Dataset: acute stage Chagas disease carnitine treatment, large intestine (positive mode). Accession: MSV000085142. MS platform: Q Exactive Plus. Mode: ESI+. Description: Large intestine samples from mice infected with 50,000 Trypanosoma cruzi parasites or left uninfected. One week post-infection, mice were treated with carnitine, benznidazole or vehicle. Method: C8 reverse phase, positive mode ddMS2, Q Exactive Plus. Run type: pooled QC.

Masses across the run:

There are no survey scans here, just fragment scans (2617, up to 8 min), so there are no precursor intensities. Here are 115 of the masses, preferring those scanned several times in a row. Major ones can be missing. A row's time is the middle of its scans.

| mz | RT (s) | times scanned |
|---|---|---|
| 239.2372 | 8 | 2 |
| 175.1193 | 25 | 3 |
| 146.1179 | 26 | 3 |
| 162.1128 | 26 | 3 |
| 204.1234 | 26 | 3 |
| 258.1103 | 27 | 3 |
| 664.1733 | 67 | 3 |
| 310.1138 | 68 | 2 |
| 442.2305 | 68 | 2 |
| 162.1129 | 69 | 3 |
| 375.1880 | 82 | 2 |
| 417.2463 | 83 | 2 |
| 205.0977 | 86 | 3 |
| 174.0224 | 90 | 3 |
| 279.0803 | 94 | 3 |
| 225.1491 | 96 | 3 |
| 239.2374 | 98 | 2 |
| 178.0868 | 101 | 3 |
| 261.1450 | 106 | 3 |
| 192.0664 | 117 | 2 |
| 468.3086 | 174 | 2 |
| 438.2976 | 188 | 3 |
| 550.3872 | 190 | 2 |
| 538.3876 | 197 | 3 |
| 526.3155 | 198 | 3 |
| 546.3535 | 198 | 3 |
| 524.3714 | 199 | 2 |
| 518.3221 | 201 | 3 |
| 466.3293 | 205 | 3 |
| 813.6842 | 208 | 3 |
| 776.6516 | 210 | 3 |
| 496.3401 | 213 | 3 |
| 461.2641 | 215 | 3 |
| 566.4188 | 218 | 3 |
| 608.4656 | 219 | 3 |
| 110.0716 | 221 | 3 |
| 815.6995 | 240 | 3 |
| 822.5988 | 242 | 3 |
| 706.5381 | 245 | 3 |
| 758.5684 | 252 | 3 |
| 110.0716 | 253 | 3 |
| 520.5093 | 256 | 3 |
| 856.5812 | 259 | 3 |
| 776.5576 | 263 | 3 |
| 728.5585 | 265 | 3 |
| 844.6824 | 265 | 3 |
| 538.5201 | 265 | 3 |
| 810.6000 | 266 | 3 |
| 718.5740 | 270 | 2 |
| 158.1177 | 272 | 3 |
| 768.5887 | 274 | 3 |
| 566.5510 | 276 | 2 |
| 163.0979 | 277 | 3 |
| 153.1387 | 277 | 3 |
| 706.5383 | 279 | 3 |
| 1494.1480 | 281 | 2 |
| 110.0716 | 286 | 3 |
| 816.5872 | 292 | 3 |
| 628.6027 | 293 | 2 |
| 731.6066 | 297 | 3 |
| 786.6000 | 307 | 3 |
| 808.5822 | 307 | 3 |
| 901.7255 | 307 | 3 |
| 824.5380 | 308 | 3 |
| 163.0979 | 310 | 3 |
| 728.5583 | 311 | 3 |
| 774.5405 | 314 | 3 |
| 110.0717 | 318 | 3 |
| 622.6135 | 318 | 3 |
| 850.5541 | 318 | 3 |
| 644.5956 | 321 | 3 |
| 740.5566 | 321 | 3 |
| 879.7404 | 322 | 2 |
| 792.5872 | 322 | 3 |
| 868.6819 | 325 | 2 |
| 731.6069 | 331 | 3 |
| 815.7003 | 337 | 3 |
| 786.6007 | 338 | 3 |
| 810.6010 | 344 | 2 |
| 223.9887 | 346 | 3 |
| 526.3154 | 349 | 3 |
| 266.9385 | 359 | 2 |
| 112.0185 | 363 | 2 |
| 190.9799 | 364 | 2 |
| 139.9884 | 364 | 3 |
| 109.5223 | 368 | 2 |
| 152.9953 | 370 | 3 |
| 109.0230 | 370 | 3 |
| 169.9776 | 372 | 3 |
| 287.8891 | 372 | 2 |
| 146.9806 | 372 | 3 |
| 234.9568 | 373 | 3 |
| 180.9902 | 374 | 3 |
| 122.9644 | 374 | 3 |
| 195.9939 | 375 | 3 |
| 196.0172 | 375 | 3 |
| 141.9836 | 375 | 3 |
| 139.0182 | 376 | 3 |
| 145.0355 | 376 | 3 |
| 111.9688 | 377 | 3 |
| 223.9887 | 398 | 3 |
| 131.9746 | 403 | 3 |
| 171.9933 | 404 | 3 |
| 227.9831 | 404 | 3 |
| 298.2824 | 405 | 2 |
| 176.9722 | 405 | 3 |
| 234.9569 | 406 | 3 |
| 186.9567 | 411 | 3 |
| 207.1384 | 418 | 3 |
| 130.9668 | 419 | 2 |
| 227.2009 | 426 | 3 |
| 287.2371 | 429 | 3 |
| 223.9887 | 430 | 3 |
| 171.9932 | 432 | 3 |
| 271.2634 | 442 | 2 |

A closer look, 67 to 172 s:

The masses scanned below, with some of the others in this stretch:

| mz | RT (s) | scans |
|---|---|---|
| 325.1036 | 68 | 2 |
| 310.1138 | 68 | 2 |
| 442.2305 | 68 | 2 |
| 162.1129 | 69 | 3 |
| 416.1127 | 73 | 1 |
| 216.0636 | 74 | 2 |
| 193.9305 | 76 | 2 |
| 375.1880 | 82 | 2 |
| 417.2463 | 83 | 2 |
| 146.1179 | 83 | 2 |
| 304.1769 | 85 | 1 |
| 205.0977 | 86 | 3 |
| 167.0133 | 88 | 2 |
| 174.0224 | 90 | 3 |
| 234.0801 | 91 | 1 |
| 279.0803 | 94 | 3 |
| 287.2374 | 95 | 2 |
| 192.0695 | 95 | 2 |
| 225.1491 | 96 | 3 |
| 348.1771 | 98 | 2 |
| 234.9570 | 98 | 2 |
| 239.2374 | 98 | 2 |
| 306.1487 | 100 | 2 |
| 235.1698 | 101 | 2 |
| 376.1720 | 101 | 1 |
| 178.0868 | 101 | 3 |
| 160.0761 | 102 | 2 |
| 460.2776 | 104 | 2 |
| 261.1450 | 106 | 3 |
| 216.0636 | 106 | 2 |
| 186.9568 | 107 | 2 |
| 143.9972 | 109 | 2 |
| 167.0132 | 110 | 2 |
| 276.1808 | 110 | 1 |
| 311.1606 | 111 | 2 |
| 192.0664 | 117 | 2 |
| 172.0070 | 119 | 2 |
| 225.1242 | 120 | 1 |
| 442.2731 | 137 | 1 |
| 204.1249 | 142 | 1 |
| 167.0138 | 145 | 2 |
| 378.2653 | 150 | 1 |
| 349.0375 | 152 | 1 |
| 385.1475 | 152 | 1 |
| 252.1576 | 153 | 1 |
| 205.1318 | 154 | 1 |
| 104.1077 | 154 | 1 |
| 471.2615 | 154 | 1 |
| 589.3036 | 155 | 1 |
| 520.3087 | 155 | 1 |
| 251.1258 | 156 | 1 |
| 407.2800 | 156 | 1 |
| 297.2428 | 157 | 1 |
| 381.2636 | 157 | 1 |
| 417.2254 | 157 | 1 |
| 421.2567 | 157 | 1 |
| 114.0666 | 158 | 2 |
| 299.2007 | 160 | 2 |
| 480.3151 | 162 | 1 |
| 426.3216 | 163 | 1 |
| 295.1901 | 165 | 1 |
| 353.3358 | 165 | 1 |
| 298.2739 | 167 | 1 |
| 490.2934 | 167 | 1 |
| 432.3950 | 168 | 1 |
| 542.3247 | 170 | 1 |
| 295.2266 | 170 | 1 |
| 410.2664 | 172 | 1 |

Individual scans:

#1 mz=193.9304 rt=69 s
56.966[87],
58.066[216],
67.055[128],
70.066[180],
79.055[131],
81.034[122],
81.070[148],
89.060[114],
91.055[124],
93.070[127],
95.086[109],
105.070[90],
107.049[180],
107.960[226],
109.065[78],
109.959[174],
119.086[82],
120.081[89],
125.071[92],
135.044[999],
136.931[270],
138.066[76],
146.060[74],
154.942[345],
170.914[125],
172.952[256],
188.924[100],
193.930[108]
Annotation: Not annotated.

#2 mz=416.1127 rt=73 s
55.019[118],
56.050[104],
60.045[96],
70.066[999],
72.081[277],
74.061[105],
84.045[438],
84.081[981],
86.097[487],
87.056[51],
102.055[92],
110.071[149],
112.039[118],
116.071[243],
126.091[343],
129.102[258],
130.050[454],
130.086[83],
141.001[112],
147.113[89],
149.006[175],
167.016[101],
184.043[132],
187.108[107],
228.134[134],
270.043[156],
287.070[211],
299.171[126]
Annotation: [M+H]+ of C16H21N3O8S; a weak lead is Glut-bsq conjugate, NC(CCC(=O)NC(CSc1cc(O)ccc1O)C(=O)NCC(=O)O)C(=O)O or something close to it.
Fragment ions: 55.019 C3H3O+; 56.050 C3H6N+; 60.045 C2H6NO+; 70.066 C4H8N+; 72.081 C4H10N+; 74.061 C3H8NO+; 84.045 C4H6NO+; 84.081 C5H10N+; 86.097 C5H12N+; 87.056 C3H7N2O+; 102.055 C4H8NO2+; 110.071 C5H8N3+; 112.039 C5H6NO2+; 116.071 C5H10NO2+; 126.091 C7H12NO+; 129.102 C6H13N2O+; 130.050 C5H8NO3+; 130.086 C6H12NO2+; 141.001 C6H5O2S+; 147.113 C6H15N2O2+; 149.006 C8H5OS+; 167.016 C8H7O2S+; 184.043 C8H10NO2S+; 187.108 C8H15N2O3+; 228.134 C10H18N3O3+ (C6H4O5S lost); 270.043 C11H12NO5S+ (C5H10N2O3 lost); 287.070 C11H15N2O5S+ (C5H7NO3 lost)

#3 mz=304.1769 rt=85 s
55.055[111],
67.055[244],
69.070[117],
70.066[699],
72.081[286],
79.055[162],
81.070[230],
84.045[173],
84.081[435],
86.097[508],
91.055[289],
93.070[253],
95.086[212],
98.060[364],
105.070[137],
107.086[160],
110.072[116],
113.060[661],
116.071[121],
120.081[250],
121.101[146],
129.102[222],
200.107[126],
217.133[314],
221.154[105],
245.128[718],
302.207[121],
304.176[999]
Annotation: Tentative composition C15H22N5O2+.
Fragment ions: 55.055 C4H7+; 67.055 C5H7+; 69.070 C5H9+; 70.066 C4H8N+; 72.081 C4H10N+; 79.055 C6H7+; 81.070 C6H9+; 84.045 C4H6NO+; 84.081 C5H10N+; 86.097 C5H12N+; 91.055 C7H7+; 93.070 C7H9+; 95.086 C7H11+; 98.060 C5H8NO+; 105.070 C8H9+ (C7H13N5O2 lost); 107.086 C8H11+ (C7H11N5O2 lost); 110.072 C5H8N3+ (C10H14N2O2 lost); 113.060 C6H9O2+ (C9H13N5 lost); 116.071 C5H10NO2+ (C10H12N4 lost); 120.081 C8H10N+ (C7H12N4O2 lost); 121.101 C9H13+ (C6H9N5O2 lost); 129.102 C6H13N2O+ (C9H9N3O lost); 200.107 C13H14NO+ (C2H8N4O lost); 217.133 C13H17N2O+ (C2H5N3O lost); 304.176 C15H22N5O2+ (precursor)

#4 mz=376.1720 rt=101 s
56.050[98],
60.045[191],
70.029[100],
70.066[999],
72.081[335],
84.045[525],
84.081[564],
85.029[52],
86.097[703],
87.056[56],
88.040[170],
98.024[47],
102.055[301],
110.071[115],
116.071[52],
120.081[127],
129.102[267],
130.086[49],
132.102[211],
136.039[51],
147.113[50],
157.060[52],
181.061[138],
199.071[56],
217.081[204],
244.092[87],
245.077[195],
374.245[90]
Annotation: C15H26N3O8+; most likely C15H25N3O8 as [M+H]+. No structure assigned. Likely class: Polypeptides.
Fragment ions: 56.050 C3H6N+; 60.045 C2H6NO+; 70.029 C3H4NO+; 70.066 C4H8N+; 72.081 C4H10N+; 84.045 C4H6NO+; 84.081 C5H10N+; 85.029 C4H5O2+; 86.097 C5H12N+; 87.056 C3H7N2O+; 88.040 C3H6NO2+; 98.024 C4H4NO2+; 102.055 C4H8NO2+; 110.071 C5H8N3+; 116.071 C5H10NO2+; 120.081 C8H10N+; 129.102 C6H13N2O+; 130.086 C6H12NO2+; 132.102 C6H14NO2+; 136.039 C7H6NO2+; 147.113 C6H15N2O2+; 157.060 C6H9N2O3+; 181.061 C8H9N2O3+ (C7H17NO5 lost); 199.071 C8H11N2O4+ (C7H15NO4 lost); 245.077 C9H13N2O6+ (C6H13NO2 lost)
Candidates for C15H25N3O8 [M+H]+, with the chance of each: Asp-Glu-Ile, CCC(C)C(NC(=O)C(CCC(=O)O)NC(=O)C(N)CC(=O)O)C(=O)O (12%); Asp-Glu-Leu, CC(C)CC(NC(=O)C(CCC(=O)O)NC(=O)C(N)CC(=O)O)C(=O)O (10%); Glu-Asp-Leu, CC(C)CC(NC(=O)C(CC(=O)O)NC(=O)C(N)CCC(=O)O)C(=O)O (3%); none of these (75%)

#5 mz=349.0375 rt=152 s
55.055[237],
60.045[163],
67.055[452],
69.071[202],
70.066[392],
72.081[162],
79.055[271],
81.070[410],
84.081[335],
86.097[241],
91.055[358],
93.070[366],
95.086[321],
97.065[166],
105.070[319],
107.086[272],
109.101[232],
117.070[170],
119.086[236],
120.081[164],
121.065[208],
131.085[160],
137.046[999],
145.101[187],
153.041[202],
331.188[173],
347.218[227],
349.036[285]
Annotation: [M+K]+ of C12H14N4O4S, probably Sulfadimethoxine, COc1cc(NS(=O)(=O)c2ccc(N)cc2)nc(OC)n1. This scan alone may not settle the call.
Fragment ions: 55.055 C4H7+; 60.045 C2H6NO+; 67.055 C5H7+; 69.071 C5H9+; 70.066 C4H8N+; 72.081 C4H10N+; 79.055 C6H7+; 81.070 C6H9+; 84.081 C5H10N+; 91.055 C7H7+; 93.070 C7H9+; 95.086 C7H11+; 97.065 C6H9O+; 105.070 C8H9+; 107.086 C8H11+; 109.101 C8H13+; 117.070 C9H9+; 119.086 C9H11+; 120.081 C8H10N+; 121.065 C8H9O+; 131.085 C10H11+; 137.046 C5H5N4O+; 153.041 C5H5N4O2+ (C7H9KO2S lost); 349.036 C12H14KN4O4S+ (precursor)
Candidates for C12H14N4O4S [M+K]+, with the chance of each: Sulfadimethoxine, COc1cc(NS(=O)(=O)c2ccc(N)cc2)nc(OC)n1 (74%); none of these (26%)

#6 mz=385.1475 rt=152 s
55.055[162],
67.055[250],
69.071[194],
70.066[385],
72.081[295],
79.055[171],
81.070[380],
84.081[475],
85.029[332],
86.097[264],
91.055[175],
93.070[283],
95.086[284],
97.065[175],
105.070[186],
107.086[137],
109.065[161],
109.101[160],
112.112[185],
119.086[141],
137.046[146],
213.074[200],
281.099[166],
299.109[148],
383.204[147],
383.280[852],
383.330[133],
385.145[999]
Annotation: Low-mass fragments fit 119.086 C9H11+, 112.112 C7H14N+, 109.101 C8H13+, 109.065 C7H9O+, 107.086 C8H11+, 105.070 C8H9+, 97.065 C6H9O+, 95.086 C7H11+, 93.070 C7H9+, 91.055 C7H7+, 86.097 C5H12N+, 85.029 C4H5O2+, 84.081 C5H10N+, 81.070 C6H9+, 79.055 C6H7+, 72.081 C4H10N+, 70.066 C4H8N+, 69.071 C5H9+, 67.055 C5H7+, 55.055 C4H7+.

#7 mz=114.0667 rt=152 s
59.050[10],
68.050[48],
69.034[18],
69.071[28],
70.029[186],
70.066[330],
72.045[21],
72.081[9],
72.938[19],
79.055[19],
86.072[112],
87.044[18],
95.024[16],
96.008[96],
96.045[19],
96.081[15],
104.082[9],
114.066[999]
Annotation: C4H8N3O+; most likely C4H7N3O as [M+H]+. No structure assigned.

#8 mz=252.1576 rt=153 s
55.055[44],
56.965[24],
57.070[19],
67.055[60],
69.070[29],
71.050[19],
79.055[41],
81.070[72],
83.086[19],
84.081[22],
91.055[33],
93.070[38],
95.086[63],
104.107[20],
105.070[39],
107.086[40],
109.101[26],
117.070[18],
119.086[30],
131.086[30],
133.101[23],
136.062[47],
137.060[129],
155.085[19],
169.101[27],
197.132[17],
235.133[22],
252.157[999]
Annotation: Tentative composition C12H23NNaO3+. This ion alone may not settle the call.
Fragment ions: 55.055 C4H7+ (C8H16NNaO3 lost); 57.070 C4H9+ (C8H14NNaO3 lost); 67.055 C5H7+ (C7H16NNaO3 lost); 69.070 C5H9+ (C7H14NNaO3 lost); 71.050 C4H7O+ (C8H16NNaO2 lost); 79.055 C6H7+; 81.070 C6H9+ (C6H14NNaO3 lost); 83.086 C6H11+ (C6H12NNaO3 lost); 84.081 C5H10N+ (C7H13NaO3 lost); 91.055 C7H7+; 93.070 C7H9+; 95.086 C7H11+ (C5H12NNaO3 lost); 104.107 C5H14NO+ (C7H9NaO2 lost); 105.070 C8H9+; 107.086 C8H11+; 109.101 C8H13+ (C4H10NNaO3 lost); 117.070 C9H9+; 119.086 C9H11+; 131.086 C10H11+; 133.101 C10H13+; 137.060 C8H9O2+; 252.157 C12H23NNaO3+ (precursor)

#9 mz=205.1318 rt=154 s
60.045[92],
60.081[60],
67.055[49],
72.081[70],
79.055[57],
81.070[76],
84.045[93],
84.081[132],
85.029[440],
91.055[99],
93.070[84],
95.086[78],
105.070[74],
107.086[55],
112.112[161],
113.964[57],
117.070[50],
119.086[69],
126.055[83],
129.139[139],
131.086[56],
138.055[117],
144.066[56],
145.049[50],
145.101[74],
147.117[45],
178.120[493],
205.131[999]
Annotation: Tentative composition C10H18N2NaO+. This scan alone may not settle the call.
Fragment ions: 60.045 C2H6NO+ (C8H12NNa lost); 60.081 C3H10N+ (C7H8NNaO lost); 67.055 C5H7+ (C5H11N2NaO lost); 72.081 C4H10N+ (C6H8NNaO lost); 79.055 C6H7+ (C4H11N2NaO lost); 81.070 C6H9+ (C4H9N2NaO lost); 84.045 C4H6NO+ (C6H12NNa lost); 84.081 C5H10N+ (C5H8NNaO lost); 91.055 C7H7+; 93.070 C7H9+ (C3H9N2NaO lost); 95.086 C7H11+ (C3H7N2NaO lost); 105.070 C8H9+; 107.086 C8H11+ (C2H7N2NaO lost); 112.112 C7H14N+ (C3H4NNaO lost); 117.070 C9H9+; 119.086 C9H11+; 129.139 C7H17N2+ (C3HNaO lost); 131.086 C10H11+; 178.120 C9H17NNaO+ (HCN lost); 205.131 C10H18N2NaO+ (precursor)

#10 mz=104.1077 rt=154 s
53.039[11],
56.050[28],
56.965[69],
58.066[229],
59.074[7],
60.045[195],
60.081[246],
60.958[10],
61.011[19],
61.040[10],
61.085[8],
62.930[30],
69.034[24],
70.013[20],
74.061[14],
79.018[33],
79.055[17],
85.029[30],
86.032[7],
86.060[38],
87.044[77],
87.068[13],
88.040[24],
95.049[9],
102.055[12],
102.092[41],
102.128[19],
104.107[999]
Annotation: Tentative composition C5H14NO+.
Fragment ions: 53.039 C4H5+; 56.050 C3H6N+; 58.066 C3H8N+ (C2H6O lost); 60.045 C2H6NO+ (C3H8 lost); 60.081 C3H10N+ (C2H4O lost); 74.061 C3H8NO+ (C2H6 lost); 104.107 C5H14NO+ (precursor)

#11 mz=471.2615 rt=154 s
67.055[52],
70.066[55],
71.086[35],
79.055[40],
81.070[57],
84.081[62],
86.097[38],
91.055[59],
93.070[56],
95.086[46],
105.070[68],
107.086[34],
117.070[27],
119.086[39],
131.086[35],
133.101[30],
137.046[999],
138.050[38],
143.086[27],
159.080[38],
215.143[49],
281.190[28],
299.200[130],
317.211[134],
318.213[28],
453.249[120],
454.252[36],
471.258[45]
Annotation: Low-mass fragments fit 105.070 C8H9+, 93.070 C7H9+, 91.055 C7H7+, 84.081 C5H10N+, 81.070 C6H9+, 70.066 C4H8N+, 67.055 C5H7+. Formula candidates: C25H35N4O5+ 0.23; C28H36N2NaO3+ 0.11.

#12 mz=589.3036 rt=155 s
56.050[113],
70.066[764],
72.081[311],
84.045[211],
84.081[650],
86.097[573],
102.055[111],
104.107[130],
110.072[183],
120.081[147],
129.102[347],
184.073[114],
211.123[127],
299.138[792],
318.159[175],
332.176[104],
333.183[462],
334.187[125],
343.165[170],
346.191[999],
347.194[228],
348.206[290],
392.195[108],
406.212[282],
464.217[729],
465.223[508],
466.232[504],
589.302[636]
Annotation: C33H41N4O6+; most likely C33H40N4O6 as [M+H]+. No structure assigned. Likely class: Tetrapyrroles and derivatives. This scan alone may not settle the call.
Fragment ions: 56.050 C3H6N+; 70.066 C4H8N+; 72.081 C4H10N+; 84.045 C4H6NO+; 84.081 C5H10N+; 86.097 C5H12N+; 102.055 C4H8NO2+; 104.107 C5H14NO+; 110.072 C5H8N3+; 120.081 C8H10N+; 129.102 C6H13N2O+; 211.123 C14H15N2+; 299.138 C17H19N2O3+; 318.159 C20H20N3O+; 332.176 C21H22N3O+; 333.183 C18H25N2O4+; 343.165 C19H23N2O4+; 346.191 C22H24N3O+; 348.206 C22H26N3O+; 392.195 C20H28N2O6+•; 464.217 C26H30N3O5+ (C7H11NO lost); 589.302 C33H41N4O6+ (precursor)

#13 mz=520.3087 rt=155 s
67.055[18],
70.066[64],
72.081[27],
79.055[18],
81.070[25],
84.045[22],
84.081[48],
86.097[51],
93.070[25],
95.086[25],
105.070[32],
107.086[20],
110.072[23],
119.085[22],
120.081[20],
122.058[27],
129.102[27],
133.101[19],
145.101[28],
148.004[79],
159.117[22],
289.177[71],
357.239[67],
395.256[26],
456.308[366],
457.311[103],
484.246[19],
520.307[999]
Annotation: Tentative composition C27H47NNaO5S+. This scan alone may not settle the call.
Fragment ions: 67.055 C5H7+; 70.066 C4H8N+; 72.081 C4H10N+; 79.055 C6H7+; 81.070 C6H9+; 84.045 C4H6NO+; 84.081 C5H10N+; 86.097 C5H12N+; 93.070 C7H9+; 95.086 C7H11+; 105.070 C8H9+; 107.086 C8H11+; 119.085 C9H11+; 120.081 C8H10N+; 122.058 C5H9NNaO+; 133.101 C10H13+; 145.101 C11H13+; 159.117 C12H15+; 289.177 C16H26NaO3+; 456.308 C26H43NNaO4+ (CH4OS lost); 520.307 C27H47NNaO5S+ (precursor)

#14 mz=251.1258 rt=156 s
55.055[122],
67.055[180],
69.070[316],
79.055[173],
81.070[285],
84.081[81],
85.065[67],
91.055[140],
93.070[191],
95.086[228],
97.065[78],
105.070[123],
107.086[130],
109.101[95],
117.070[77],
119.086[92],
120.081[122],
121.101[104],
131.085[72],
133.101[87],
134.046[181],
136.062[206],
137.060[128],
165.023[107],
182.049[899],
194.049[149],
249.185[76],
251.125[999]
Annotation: Low-mass fragments fit 136.062 C5H6N5+, 133.101 C10H13+, 131.085 C10H11+, 121.101 C9H13+, 120.081 C8H10N+, 109.101 C8H13+, 107.086 C8H11+, 97.065 C6H9O+, 95.086 C7H11+, 93.070 C7H9+, 85.065 C5H9O+, 84.081 C5H10N+, 81.070 C6H9+, 79.055 C6H7+, 69.070 C5H9+, 67.055 C5H7+, 55.055 C4H7+.

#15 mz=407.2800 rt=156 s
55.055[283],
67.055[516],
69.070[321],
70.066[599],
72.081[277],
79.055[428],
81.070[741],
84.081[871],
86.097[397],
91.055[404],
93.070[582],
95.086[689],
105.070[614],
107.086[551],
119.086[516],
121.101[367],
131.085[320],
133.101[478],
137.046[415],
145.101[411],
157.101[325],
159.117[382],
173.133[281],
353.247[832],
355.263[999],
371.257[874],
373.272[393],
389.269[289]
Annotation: Precursor loses H2O to 389.269. Low-mass fragments fit 173.133 C13H17+, 159.117 C12H15+, 157.101 C12H13+, 145.101 C11H13+, 137.046 C5H5N4O+, 133.101 C10H13+, 131.085 C10H11+, 121.101 C9H13+, 119.086 C9H11+, 107.086 C8H11+, 105.070 C8H9+, 95.086 C7H11+, 93.070 C7H9+, 91.055 C7H7+, 86.097 C5H12N+, 84.081 C5H10N+, 81.070 C6H9+, 79.055 C6H7+, 72.081 C4H10N+, 70.066 C4H8N+, 69.070 C5H9+, 67.055 C5H7+, 55.055 C4H7+.

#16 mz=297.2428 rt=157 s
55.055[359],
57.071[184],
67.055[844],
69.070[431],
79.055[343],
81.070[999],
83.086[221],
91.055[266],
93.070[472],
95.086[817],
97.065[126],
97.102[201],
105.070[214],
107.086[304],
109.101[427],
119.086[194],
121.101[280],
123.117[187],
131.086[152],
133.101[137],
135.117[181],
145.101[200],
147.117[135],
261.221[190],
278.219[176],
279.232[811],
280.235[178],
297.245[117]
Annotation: Precursor loses 2 H2O to 261.221. Low-mass fragments fit 135.117 C10H15+, 123.117 C9H15+, 121.101 C9H13+, 109.101 C8H13+, 107.086 C8H11+, 97.102 C7H13+, 97.065 C6H9O+, 95.086 C7H11+, 93.070 C7H9+, 91.055 C7H7+, 83.086 C6H11+, 81.070 C6H9+, 79.055 C6H7+, 69.070 C5H9+, 67.055 C5H7+, 57.071 C4H9+, 55.055 C4H7+.

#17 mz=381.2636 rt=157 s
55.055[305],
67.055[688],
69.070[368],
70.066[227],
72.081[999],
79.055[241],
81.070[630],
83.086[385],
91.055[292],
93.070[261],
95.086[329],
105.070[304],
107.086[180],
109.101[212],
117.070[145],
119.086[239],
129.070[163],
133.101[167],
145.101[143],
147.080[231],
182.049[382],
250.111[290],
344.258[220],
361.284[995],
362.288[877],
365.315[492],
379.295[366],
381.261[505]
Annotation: Low-mass fragments fit 145.101 C11H13+, 133.101 C10H13+, 129.070 C10H9+, 119.086 C9H11+, 117.070 C9H9+, 109.101 C8H13+, 107.086 C8H11+, 105.070 C8H9+, 95.086 C7H11+, 93.070 C7H9+, 91.055 C7H7+, 83.086 C6H11+, 81.070 C6H9+, 79.055 C6H7+, 72.081 C4H10N+, 70.066 C4H8N+, 69.070 C5H9+, 67.055 C5H7+, 55.055 C4H7+.

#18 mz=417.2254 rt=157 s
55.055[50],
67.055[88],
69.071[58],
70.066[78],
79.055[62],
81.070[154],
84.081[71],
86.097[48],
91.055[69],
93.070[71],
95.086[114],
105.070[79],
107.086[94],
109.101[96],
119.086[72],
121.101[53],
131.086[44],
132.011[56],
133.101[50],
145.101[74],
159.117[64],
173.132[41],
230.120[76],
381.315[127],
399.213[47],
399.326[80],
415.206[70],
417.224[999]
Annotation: Low-mass fragments fit 173.132 C13H17+, 159.117 C12H15+, 145.101 C11H13+, 133.101 C10H13+, 131.086 C10H11+, 121.101 C9H13+, 119.086 C9H11+, 109.101 C8H13+, 107.086 C8H11+, 105.070 C8H9+, 95.086 C7H11+, 93.070 C7H9+, 91.055 C7H7+, 86.097 C5H12N+, 84.081 C5H10N+, 81.070 C6H9+, 79.055 C6H7+, 70.066 C4H8N+, 69.071 C5H9+, 67.055 C5H7+, 55.055 C4H7+.

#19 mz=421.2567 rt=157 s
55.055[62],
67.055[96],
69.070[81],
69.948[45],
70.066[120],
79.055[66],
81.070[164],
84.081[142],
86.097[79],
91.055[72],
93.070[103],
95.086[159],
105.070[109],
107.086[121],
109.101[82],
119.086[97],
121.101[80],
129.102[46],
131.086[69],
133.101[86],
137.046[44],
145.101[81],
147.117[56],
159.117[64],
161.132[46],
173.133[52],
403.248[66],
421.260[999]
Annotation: Precursor loses H2O to 403.248. Low-mass fragments fit 173.133 C13H17+, 161.132 C12H17+, 159.117 C12H15+, 147.117 C11H15+, 145.101 C11H13+, 133.101 C10H13+, 131.086 C10H11+, 121.101 C9H13+, 119.086 C9H11+, 109.101 C8H13+, 107.086 C8H11+, 105.070 C8H9+, 95.086 C7H11+, 93.070 C7H9+, 91.055 C7H7+, 86.097 C5H12N+, 84.081 C5H10N+, 81.070 C6H9+, 79.055 C6H7+, 70.066 C4H8N+, 69.070 C5H9+, 67.055 C5H7+, 55.055 C4H7+.

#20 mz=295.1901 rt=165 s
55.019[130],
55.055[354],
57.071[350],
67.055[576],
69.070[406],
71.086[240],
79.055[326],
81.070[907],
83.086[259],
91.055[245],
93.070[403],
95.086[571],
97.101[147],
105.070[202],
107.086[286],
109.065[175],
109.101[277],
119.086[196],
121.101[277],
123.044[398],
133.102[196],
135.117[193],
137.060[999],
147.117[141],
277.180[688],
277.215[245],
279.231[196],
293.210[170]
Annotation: Formula C17H26O4 ([M+H]+), rings plus double bonds: 5. No structure assigned.
Fragment ions: 55.019 C3H3O+; 55.055 C4H7+; 57.071 C4H9+; 67.055 C5H7+; 69.070 C5H9+; 71.086 C5H11+; 79.055 C6H7+; 81.070 C6H9+; 83.086 C6H11+; 91.055 C7H7+; 93.070 C7H9+; 95.086 C7H11+; 97.101 C7H13+ (C10H14O4 lost); 105.070 C8H9+ (C9H18O4 lost); 107.086 C8H11+ (C9H16O4 lost); 109.065 C7H9O+ (C10H18O3 lost); 109.101 C8H13+ (C9H14O4 lost); 119.086 C9H11+ (C8H16O4 lost); 121.101 C9H13+ (C8H14O4 lost); 123.044 C7H7O2+ (C10H20O2 lost); 133.102 C10H13+ (C7H14O4 lost); 135.117 C10H15+ (C7H12O4 lost); 137.060 C8H9O2+ (C9H18O2 lost); 147.117 C11H15+ (C6H12O4 lost); 277.180 C17H25O3+ (H2O lost)

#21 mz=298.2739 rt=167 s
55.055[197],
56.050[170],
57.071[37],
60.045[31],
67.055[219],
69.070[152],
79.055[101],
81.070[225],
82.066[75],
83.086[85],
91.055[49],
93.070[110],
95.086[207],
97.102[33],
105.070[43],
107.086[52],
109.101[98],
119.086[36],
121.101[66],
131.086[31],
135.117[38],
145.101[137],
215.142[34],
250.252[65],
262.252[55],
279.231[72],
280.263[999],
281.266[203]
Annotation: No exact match. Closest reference: SPB 17:1;O2 ([M+H]+ 286.2741), shifted by +12.0000 (+C). That gives C18H35NO2 ([M+H]+). The scaffold is a hypothesis.
Fragment ions: 55.055 C4H7+; 56.050 C3H6N+; 57.071 C4H9+; 60.045 C2H6NO+; 67.055 C5H7+; 69.070 C5H9+; 79.055 C6H7+; 81.070 C6H9+; 82.066 C5H8N+; 83.086 C6H11+; 91.055 C7H7+; 93.070 C7H9+; 95.086 C7H11+; 97.102 C7H13+; 105.070 C8H9+; 107.086 C8H11+; 109.101 C8H13+ (C10H23NO2 lost); 119.086 C9H11+; 121.101 C9H13+; 135.117 C10H15+; 250.252 C17H32N+ (CH4O2 lost); 262.252 C18H32N+ (2 H2O lost); 280.263 C18H34NO+ (H2O lost)

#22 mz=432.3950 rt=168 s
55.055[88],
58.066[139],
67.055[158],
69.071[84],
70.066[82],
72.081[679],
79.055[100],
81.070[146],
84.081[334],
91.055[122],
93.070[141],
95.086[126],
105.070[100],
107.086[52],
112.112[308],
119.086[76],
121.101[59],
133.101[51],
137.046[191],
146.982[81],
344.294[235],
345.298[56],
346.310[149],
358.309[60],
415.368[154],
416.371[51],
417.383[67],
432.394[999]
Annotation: C27H50N3O+; most likely C27H49N3O as [M+H]+. No structure assigned. Likely class: Carboxylic acids and derivatives.
Fragment ions: 55.055 C4H7+; 58.066 C3H8N+; 67.055 C5H7+; 69.071 C5H9+; 70.066 C4H8N+; 72.081 C4H10N+; 79.055 C6H7+; 81.070 C6H9+; 84.081 C5H10N+; 91.055 C7H7+; 93.070 C7H9+; 95.086 C7H11+; 105.070 C8H9+; 107.086 C8H11+; 112.112 C7H14N+; 119.086 C9H11+; 121.101 C9H13+; 133.101 C10H13+; 344.294 C23H38NO+ (C4H12N2 lost); 415.368 C27H47N2O+ (NH3 lost); 432.394 C27H50N3O+ (precursor)

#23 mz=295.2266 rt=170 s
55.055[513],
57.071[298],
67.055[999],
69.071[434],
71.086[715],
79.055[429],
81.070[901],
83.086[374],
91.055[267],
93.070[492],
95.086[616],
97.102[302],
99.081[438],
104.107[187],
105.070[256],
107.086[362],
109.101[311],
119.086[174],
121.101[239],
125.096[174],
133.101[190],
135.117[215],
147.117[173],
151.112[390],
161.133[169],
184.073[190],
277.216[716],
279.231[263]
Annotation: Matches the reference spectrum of FA 18:3;O: C18H30O3, ion [M+H]+. The places of the oxygens and of any double bond are not determined. Belongs to fatty acid.
Fragment ions: 55.055 C4H7+; 57.071 C4H9+; 67.055 C5H7+; 69.071 C5H9+; 71.086 C5H11+; 79.055 C6H7+; 81.070 C6H9+; 83.086 C6H11+; 91.055 C7H7+; 93.070 C7H9+; 95.086 C7H11+; 97.102 C7H13+ (C11H18O3 lost); 99.081 C6H11O+ (C12H20O2 lost); 105.070 C8H9+ (C10H22O3 lost); 107.086 C8H11+ (C10H20O3 lost); 109.101 C8H13+ (C10H18O3 lost); 119.086 C9H11+ (C9H20O3 lost); 121.101 C9H13+ (C9H18O3 lost); 125.096 C8H13O+ (C10H18O2 lost); 133.101 C10H13+ (C8H18O3 lost); 135.117 C10H15+ (C8H16O3 lost); 147.117 C11H15+ (C7H16O3 lost); 151.112 C10H15O+ (C8H16O2 lost); 161.133 C12H17+ (C6H14O3 lost); 277.216 C18H29O2+ (H2O lost)

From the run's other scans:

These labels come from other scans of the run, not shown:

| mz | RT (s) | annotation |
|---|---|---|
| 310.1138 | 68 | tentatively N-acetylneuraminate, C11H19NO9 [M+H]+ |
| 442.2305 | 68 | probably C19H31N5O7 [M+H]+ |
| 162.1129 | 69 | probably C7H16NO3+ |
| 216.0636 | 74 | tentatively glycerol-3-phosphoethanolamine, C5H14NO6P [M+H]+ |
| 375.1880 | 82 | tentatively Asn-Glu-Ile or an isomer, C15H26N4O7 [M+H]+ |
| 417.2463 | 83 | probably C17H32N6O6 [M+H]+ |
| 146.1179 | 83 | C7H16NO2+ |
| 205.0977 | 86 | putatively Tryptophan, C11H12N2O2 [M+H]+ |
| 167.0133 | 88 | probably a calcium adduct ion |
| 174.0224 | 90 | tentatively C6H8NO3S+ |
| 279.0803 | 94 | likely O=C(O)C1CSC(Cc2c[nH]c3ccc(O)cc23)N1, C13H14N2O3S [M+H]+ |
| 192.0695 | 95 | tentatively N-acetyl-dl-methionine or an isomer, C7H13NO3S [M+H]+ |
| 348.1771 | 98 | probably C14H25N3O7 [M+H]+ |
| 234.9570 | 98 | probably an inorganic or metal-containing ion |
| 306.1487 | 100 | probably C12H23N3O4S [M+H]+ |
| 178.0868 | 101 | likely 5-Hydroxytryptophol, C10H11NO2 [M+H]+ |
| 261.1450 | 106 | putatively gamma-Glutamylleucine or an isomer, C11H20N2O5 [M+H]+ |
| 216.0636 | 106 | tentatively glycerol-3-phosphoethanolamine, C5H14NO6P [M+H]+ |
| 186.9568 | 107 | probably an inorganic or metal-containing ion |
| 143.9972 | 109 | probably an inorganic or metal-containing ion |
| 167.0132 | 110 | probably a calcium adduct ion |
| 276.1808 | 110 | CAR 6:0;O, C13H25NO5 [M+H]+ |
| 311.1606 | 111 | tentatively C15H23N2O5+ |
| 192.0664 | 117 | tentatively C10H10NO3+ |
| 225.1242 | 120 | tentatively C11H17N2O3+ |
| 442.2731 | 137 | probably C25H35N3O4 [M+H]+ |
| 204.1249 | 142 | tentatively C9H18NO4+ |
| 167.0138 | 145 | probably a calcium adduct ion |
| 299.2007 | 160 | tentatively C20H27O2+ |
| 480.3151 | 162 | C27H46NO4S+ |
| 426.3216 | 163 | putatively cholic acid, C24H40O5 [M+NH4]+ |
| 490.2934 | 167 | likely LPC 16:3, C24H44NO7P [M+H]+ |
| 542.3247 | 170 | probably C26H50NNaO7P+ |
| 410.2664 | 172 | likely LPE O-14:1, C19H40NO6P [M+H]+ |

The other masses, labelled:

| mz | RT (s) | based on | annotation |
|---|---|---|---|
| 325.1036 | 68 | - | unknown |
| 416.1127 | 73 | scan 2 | tentatively Glut-bsq conjugate or an isomer, C16H21N3O8S [M+H]+ |
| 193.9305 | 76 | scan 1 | unknown |
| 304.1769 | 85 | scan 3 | tentatively C15H22N5O2+ |
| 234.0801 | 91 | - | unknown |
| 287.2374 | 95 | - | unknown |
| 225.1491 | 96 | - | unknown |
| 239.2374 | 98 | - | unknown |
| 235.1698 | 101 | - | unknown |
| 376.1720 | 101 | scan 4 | probably C15H25N3O8 [M+H]+ |
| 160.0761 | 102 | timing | probably [M+H-H2O]+ of the molecule that gives 178.0868 (likely 5-Hydroxytryptophol) |
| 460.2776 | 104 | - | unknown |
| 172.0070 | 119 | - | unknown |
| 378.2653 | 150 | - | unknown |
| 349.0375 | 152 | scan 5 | likely Sulfadimethoxine, C12H14N4O4S [M+K]+, often an added standard |
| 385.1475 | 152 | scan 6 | unknown |
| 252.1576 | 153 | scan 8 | tentatively C12H23NNaO3+ |
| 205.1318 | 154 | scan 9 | tentatively C10H18N2NaO+ |
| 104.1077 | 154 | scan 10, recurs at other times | tentatively C5H14NO+ (perhaps background, or a peak's tail) |
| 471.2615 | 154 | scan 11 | unknown |
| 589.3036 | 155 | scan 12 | probably C33H40N4O6 [M+H]+ |
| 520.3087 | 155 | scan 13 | tentatively C27H47NNaO5S+ |
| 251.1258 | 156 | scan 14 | unknown |
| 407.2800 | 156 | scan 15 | unknown |
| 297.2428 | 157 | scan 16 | unknown |
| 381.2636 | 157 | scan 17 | unknown |
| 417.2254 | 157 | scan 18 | unknown |
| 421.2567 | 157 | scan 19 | unknown |
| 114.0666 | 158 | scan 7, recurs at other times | probably C4H7N3O [M+H]+ (perhaps background, or a peak's tail) |
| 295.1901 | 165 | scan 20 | probably C17H26O4 [M+H]+ |
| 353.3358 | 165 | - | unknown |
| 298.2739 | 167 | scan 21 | probably C18H35NO2 [M+H]+ |
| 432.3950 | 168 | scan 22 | probably C27H49N3O [M+H]+ |
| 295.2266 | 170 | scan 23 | putatively FA 18:3;O, C18H30O3 [M+H]+ |

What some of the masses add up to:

- At 101 s, 2 masses probably come from one molecule, likely 5-Hydroxytryptophol (C10H11NO2): 178.0868 [M+H]+ and 160.0761 [M+H-H2O]+.